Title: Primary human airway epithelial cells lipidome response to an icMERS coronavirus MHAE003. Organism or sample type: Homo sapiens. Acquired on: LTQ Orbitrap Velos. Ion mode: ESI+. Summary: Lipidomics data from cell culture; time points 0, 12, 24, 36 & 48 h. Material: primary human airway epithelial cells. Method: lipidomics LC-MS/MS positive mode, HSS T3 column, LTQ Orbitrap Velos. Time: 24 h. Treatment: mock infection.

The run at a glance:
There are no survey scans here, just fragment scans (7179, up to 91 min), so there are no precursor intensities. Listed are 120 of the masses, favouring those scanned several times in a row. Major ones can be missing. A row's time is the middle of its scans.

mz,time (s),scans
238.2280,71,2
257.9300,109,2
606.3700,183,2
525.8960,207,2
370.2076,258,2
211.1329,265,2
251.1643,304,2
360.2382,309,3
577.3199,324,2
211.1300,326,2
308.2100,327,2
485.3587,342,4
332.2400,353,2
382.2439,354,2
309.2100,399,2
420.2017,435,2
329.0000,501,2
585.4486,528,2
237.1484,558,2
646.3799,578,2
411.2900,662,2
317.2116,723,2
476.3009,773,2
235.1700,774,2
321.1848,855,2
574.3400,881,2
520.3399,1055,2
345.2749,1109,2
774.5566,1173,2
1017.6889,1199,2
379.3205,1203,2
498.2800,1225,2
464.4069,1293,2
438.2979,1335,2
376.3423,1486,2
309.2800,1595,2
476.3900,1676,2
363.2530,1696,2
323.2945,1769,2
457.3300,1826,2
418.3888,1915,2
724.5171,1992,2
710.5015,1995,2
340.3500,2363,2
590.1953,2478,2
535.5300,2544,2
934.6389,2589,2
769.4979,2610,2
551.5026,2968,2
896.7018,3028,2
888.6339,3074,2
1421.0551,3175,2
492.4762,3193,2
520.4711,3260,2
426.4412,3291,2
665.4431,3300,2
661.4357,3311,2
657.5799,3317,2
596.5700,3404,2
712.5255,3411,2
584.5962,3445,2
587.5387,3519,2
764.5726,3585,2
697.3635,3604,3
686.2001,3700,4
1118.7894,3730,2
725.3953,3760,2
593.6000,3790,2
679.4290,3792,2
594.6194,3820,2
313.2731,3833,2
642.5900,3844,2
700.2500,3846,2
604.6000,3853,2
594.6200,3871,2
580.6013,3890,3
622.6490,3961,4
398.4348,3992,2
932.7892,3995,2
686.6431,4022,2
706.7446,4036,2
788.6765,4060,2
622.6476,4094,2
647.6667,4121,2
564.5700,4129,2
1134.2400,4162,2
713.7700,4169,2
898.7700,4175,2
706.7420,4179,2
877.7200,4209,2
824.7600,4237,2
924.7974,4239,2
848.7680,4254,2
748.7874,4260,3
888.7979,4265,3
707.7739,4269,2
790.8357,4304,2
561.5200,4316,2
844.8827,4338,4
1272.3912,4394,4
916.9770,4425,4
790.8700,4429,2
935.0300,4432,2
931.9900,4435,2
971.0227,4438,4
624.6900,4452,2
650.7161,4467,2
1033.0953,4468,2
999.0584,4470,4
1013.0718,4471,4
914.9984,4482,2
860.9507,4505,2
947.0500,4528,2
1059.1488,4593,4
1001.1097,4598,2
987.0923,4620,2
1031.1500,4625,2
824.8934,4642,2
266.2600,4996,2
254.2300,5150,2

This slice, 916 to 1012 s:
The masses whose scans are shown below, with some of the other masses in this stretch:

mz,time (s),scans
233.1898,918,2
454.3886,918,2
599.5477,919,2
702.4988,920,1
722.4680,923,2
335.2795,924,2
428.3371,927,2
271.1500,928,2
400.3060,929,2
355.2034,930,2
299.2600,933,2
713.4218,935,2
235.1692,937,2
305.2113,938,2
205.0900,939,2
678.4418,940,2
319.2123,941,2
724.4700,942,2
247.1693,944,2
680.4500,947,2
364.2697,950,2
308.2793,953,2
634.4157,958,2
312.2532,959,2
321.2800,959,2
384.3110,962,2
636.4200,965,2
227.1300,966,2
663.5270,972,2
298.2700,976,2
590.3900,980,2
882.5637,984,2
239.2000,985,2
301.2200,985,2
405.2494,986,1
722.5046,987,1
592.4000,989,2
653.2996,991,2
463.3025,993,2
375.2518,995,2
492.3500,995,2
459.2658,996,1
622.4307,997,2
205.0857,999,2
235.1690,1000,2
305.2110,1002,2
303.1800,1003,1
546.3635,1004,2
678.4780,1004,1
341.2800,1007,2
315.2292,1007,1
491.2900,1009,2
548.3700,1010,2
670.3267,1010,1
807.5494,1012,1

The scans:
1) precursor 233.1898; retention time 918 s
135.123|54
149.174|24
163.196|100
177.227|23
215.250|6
The ion is C16H25O+. A better scan would help confirm this. Some main peaks are unassigned, so the spectrum may be mixed.

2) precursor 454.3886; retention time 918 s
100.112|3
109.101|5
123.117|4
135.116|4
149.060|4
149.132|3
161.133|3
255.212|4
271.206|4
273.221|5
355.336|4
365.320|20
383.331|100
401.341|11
The ion is C27H52NO4+. Confidence 0.93. Class: Steroids and steroid derivatives. A better scan would help confirm this.

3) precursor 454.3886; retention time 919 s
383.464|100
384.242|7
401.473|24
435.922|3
The ion is C27H52NO4+. A better scan would help confirm this. Some main peaks are unassigned, so the spectrum may be mixed.

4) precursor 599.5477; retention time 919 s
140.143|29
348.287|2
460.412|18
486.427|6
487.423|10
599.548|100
Fragment formulas: 487.423 C27H51N8+, 486.427 C28H52N7+, 460.412 C26H50N7+, 140.143 C9H18N+. Ion C35H67N8+, likely [M+H]+ of C35H66N8; structure open. Confidence 0.88. Class: Organonitrogen compounds.
Possible structures for C35H66N8 [M+H]+ (probability): CC(C)(C)CC(C)(C)Nc1nc2nc(n1)N(C1CC(C)(C)NC(C)(C)C1)CCCCCCN2C1CC(C)(C)NC(C)(C)C1, p=25%; Cc1nc(NC2CCCCC2)nc(N(CCCCCCN(C)C2CC(C)(C)NC(C)(C)C2)C2CC(C)(C)NC(C)(C)C2)n1, p=6%; not listed, p=69%

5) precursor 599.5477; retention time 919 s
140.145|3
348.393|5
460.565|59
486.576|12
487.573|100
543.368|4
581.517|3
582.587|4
The ion is C35H67N8+. A better scan would help confirm this. Some main peaks are unassigned, so the spectrum may be mixed.

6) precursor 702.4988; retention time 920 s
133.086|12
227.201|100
Fragments: 227.201 C14H27O2+, 133.086 C6H13O3+. Likely CCCCCCCCCCCC(=O)OCCOCCOCCOCCOCCOCCOCCOCCOCCOCCOCCO or a close isomer (C34H68O13, [M+NH4]+). Confidence 0.75. Class: Fatty Acyls.

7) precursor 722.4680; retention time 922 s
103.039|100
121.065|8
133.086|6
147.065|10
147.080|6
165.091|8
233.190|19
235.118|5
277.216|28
Fragments: 277.216 C18H29O2+, 103.039 C4H7O3+. Tentatively CC(C)(C)CC(C)(C)c1ccc(OCCOCCOCCOCCOCCOCCOCCOCCOCCOCCOCC(=O)O)cc1 (C36H64O13, [M+NH4]+). Confidence 0.54.
Possible structures for C36H64O13 [M+NH4]+ (probability): CC(C)(C)CC(C)(C)c1ccc(OCCOCCOCCOCCOCCOCCOCCOCCOCCOCCOCC(=O)O)cc1, p=54%; CCCCCCCCc1ccc(OCCOCCOCCOCCOCCOCCOCCOCCOCCOCCOCC(=O)O)cc1, p=14%; not listed, p=32%

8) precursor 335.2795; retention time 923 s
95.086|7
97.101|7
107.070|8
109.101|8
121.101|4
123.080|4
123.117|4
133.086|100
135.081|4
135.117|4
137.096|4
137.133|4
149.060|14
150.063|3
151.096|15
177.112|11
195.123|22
Fragments: 195.123 C8H19O5+, 151.096 C6H15O4+, 109.101 C8H13+, 107.070 C4H11O3+, 97.101 C7H13+, 95.086 C7H11+. Ion C18H39O5+, likely [M+H]+ of C18H38O5; structure open. Confidence 0.96. Class: Organooxygen compounds.
Possible structures for C18H38O5 [M+H]+ (probability): 2-[2-[2-(2-decoxyethoxy)ethoxy]ethoxy]ethanol, CCCCCCCCCCOCCOCCOCCOCCO, p=43%; not listed, p=57%

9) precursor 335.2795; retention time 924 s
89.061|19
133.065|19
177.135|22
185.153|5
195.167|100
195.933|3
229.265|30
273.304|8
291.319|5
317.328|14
The ion is C18H39O5+. A better scan would help confirm this. Some main peaks are unassigned, so the spectrum may be mixed.

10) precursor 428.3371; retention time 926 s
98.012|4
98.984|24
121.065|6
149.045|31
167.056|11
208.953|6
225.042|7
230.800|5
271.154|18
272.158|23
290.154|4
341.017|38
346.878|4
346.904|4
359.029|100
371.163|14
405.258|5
Likely siloxane background ion. Confidence 0.95.

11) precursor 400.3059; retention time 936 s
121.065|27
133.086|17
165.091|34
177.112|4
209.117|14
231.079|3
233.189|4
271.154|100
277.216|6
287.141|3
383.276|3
Assigned product ions: 271.154 C14H23O5+, 209.117 C12H17O3+, 165.091 C10H13O2+, 121.065 C8H9O+. [M+NH4]+ of C22H38O5, probably Triton X-45(n=4), CC(C)(C)CC(C)(C)c1ccc(OCCOCCOCCOCCO)cc1. Confidence 0.74.
Possible structures for C22H38O5 [M+NH4]+ (probability): Triton X-45(n=4), CC(C)(C)CC(C)(C)c1ccc(OCCOCCOCCOCCO)cc1, p=74%; CCCCCC(C)(C)c1ccc(OCCOCCOCCOCCO)cc1, p=4%; not listed, p=22%

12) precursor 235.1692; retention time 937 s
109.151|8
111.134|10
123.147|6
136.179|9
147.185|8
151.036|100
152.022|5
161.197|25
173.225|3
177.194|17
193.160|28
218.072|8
Mass differences fit C2H2O to 193.160. The ion is C15H23O2+. A better scan would help confirm this. Some main peaks are unassigned, so the spectrum may be mixed.

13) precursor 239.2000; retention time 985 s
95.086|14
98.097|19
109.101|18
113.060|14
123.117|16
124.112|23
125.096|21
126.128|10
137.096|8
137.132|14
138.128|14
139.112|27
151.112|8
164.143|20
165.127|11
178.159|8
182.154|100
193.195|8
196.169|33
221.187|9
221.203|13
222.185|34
Peaks explained: 139.112 C9H15O+, 125.096 C8H13O+, 109.101 C8H13+. Ion C15H27O2+, likely [M+H]+ of C15H26O2; structure open.

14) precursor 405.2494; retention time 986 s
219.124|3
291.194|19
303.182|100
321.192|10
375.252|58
Tentative formulas, best first: C21H33N4O4+ 0.10.

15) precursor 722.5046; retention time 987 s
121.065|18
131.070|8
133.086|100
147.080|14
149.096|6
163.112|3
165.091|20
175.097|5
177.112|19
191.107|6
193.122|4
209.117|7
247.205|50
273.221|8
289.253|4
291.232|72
Tentatively CCCCCCCCCc1ccc(OCCOCCOCCOCCOCCOCCOCCOCCOCCOCCOCCO)cc1 or a related isomer (C37H68O12, [M+NH4]+). Confidence 0.53. Class: Phenol ethers.
Possible structures for C37H68O12 [M+NH4]+ (probability): CCCCCCCCCc1ccc(OCCOCCOCCOCCOCCOCCOCCOCCOCCOCCOCCO)cc1, p=39%; CCCCCCC(C)(C)c1ccc(OCCOCCOCCOCCOCCOCCOCCOCCOCCOCCOCCO)cc1, p=5%; CCC(C)CCC(CC)c1ccc(OCCOCCOCCOCCOCCOCCOCCOCCOCCOCCOCCO)cc1, p=5%; CCCCCC(C)(CC)c1ccc(OCCOCCOCCOCCOCCOCCOCCOCCOCCOCCOCCO)cc1, p=4%; not listed, p=47%

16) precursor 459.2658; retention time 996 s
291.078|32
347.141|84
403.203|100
Mass differences fit C4H8 to 403.203. Peaks explained: 403.203 C23H32O4P+, 347.141 C19H24O4P+, 291.078 C15H16O4P+. Best ion formula, uncertain: C27H40O4P+. Confidence 0.54.

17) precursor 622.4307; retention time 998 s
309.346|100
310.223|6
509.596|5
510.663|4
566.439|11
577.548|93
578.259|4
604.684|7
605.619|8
The ion is C35H60NO8+. A better scan would help confirm this. Some main peaks are unassigned, so the spectrum may be mixed.

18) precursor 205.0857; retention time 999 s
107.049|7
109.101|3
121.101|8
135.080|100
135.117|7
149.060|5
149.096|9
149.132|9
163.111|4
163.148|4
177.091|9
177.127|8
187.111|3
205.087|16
Fragments: 177.091 C11H13O2+, 149.096 C10H13O+, 149.060 C9H9O2+, 135.080 C9H11O+, 121.101 C9H13+, 107.049 C7H7O+. Best ion formula, uncertain: C12H13O3+. Confidence 0.71.

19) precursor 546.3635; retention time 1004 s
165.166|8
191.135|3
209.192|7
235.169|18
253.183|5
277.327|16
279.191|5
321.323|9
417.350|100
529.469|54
The ion is C28H52NO9+. A better scan would help confirm this. Some main peaks are unassigned, so the spectrum may be mixed.

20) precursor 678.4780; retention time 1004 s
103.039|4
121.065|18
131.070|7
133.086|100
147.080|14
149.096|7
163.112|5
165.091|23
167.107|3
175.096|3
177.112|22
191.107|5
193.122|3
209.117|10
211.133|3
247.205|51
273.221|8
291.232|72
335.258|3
Assigned ions: 291.232 C19H31O2+, 133.086 C6H13O3+. Tentatively CCCCCCCCCc1ccc(OCCOCCOCCOCCOCCOCCOCCOCCOCCOCCO)cc1 or a related isomer (C35H64O11, [M+NH4]+). Confidence 0.53.
Possible structures for C35H64O11 [M+NH4]+ (probability): CCCCCCCCCc1ccc(OCCOCCOCCOCCOCCOCCOCCOCCOCCOCCO)cc1, p=34%; CC(C)CC(C)CC(C)c1ccc(OCCOCCOCCOCCOCCOCCOCCOCCOCCOCCO)cc1, p=6%; CCC(C)CCC(CC)c1ccc(OCCOCCOCCOCCOCCOCCOCCOCCOCCOCCO)cc1, p=6%; CCCCCCC(C)(C)c1ccc(OCCOCCOCCOCCOCCOCCOCCOCCOCCOCCO)cc1, p=4%; CC(C)CCCCCCc1ccc(OCCOCCOCCOCCOCCOCCOCCOCCOCCOCCO)cc1, p=3%; not listed, p=47%

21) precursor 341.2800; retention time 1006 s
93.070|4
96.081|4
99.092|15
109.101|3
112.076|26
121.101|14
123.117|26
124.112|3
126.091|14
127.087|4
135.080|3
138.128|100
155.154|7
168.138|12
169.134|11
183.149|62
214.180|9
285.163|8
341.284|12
Assigned product ions: 183.149 C10H19N2O+, 138.128 C9H16N+. Best ion formula, uncertain: C19H37N2O3+. Confidence 0.63.

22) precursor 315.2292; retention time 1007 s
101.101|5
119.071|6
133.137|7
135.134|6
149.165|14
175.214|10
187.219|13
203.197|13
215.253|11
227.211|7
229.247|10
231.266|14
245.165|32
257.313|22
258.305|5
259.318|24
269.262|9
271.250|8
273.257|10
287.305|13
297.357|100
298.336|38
Best ion formula, uncertain: C19H32NaO2+.

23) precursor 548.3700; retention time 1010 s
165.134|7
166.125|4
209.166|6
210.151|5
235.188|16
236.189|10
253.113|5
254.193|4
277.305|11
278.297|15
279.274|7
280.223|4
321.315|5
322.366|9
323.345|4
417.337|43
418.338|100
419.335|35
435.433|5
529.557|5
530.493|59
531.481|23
Best ion formula, uncertain: C28H55NO7P+. A better scan would help confirm this. Confidence 0.69.

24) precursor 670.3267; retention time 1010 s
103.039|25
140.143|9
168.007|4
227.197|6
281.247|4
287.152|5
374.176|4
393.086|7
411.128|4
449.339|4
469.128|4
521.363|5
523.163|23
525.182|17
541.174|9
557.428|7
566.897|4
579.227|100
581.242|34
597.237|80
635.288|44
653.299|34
Mass differences fit NH3 to 653.299, H2O + NH3 to 635.288. By mass alone: 140.143 C9H18N+, 103.039 C4H7O3+.

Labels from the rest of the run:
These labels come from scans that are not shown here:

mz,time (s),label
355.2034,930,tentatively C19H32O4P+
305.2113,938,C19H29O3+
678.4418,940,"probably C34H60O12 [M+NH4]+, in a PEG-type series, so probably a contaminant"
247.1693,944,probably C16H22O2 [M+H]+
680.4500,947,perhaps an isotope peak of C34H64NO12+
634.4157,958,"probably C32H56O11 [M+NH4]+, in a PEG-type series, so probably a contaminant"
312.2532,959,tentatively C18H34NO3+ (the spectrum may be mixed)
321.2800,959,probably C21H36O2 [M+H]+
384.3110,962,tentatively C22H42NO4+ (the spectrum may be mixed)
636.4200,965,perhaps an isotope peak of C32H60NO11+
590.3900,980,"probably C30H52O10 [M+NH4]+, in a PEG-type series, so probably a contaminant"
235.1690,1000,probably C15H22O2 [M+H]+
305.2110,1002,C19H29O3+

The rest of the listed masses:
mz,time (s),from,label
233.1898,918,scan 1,probably C16H25O+ (the spectrum may be mixed)
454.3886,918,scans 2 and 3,probably C27H52NO4+
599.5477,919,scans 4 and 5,probably C35H66N8 [M+H]+
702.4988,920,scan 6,"likely CCCCCCCCCCCC(=O)OCCOCCOCCOCCOCCOCCOCCOCCOCCOCCOCCO or an isomer, C34H68O13 [M+NH4]+, usually a lab contaminant"
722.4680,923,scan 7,"tentatively CC(C)(C)CC(C)(C)c1ccc(OCCOCCOCCOCCOCCOCCOCCOCCOCCOCCOCC(=O)O)cc1, C36H64O13 [M+NH4]+, usually a lab contaminant"
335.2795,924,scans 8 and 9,probably C18H38O5 [M+H]+
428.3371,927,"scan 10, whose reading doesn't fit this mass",unknown
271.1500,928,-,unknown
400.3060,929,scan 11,"likely Triton X-45(n=4), C22H38O5 [M+NH4]+, usually a lab contaminant"
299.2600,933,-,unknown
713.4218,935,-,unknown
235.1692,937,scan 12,probably C15H23O2+ (the spectrum may be mixed)
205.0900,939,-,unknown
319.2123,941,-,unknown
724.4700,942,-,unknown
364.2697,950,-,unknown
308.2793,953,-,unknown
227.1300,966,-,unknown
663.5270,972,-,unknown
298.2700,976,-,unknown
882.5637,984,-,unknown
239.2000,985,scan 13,probably C15H26O2 [M+H]+
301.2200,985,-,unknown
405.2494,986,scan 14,unknown
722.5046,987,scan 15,"tentatively CCCCCCCCCc1ccc(OCCOCCOCCOCCOCCOCCOCCOCCOCCOCCOCCO)cc1 or an isomer, C37H68O12 [M+NH4]+, usually a lab contaminant"
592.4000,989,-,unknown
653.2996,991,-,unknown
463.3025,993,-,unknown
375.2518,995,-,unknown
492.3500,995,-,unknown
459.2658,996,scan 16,tentatively C27H40O4P+
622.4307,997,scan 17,probably C35H60NO8+ (the spectrum may be mixed)
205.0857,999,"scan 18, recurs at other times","tentatively C12H13O3+ (perhaps background, or a peak's tail)"
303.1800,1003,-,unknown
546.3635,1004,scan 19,"probably C28H52NO9+ (the spectrum may be mixed), in a PEG-type series, so probably a contaminant"
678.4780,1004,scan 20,"tentatively CCCCCCCCCc1ccc(OCCOCCOCCOCCOCCOCCOCCOCCOCCOCCO)cc1 or an isomer, C35H64O11 [M+NH4]+, usually a lab contaminant"
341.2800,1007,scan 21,tentatively C19H37N2O3+
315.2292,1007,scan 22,tentatively C19H32NaO2+
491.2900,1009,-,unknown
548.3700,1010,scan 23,tentatively C28H55NO7P+
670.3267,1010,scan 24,unknown
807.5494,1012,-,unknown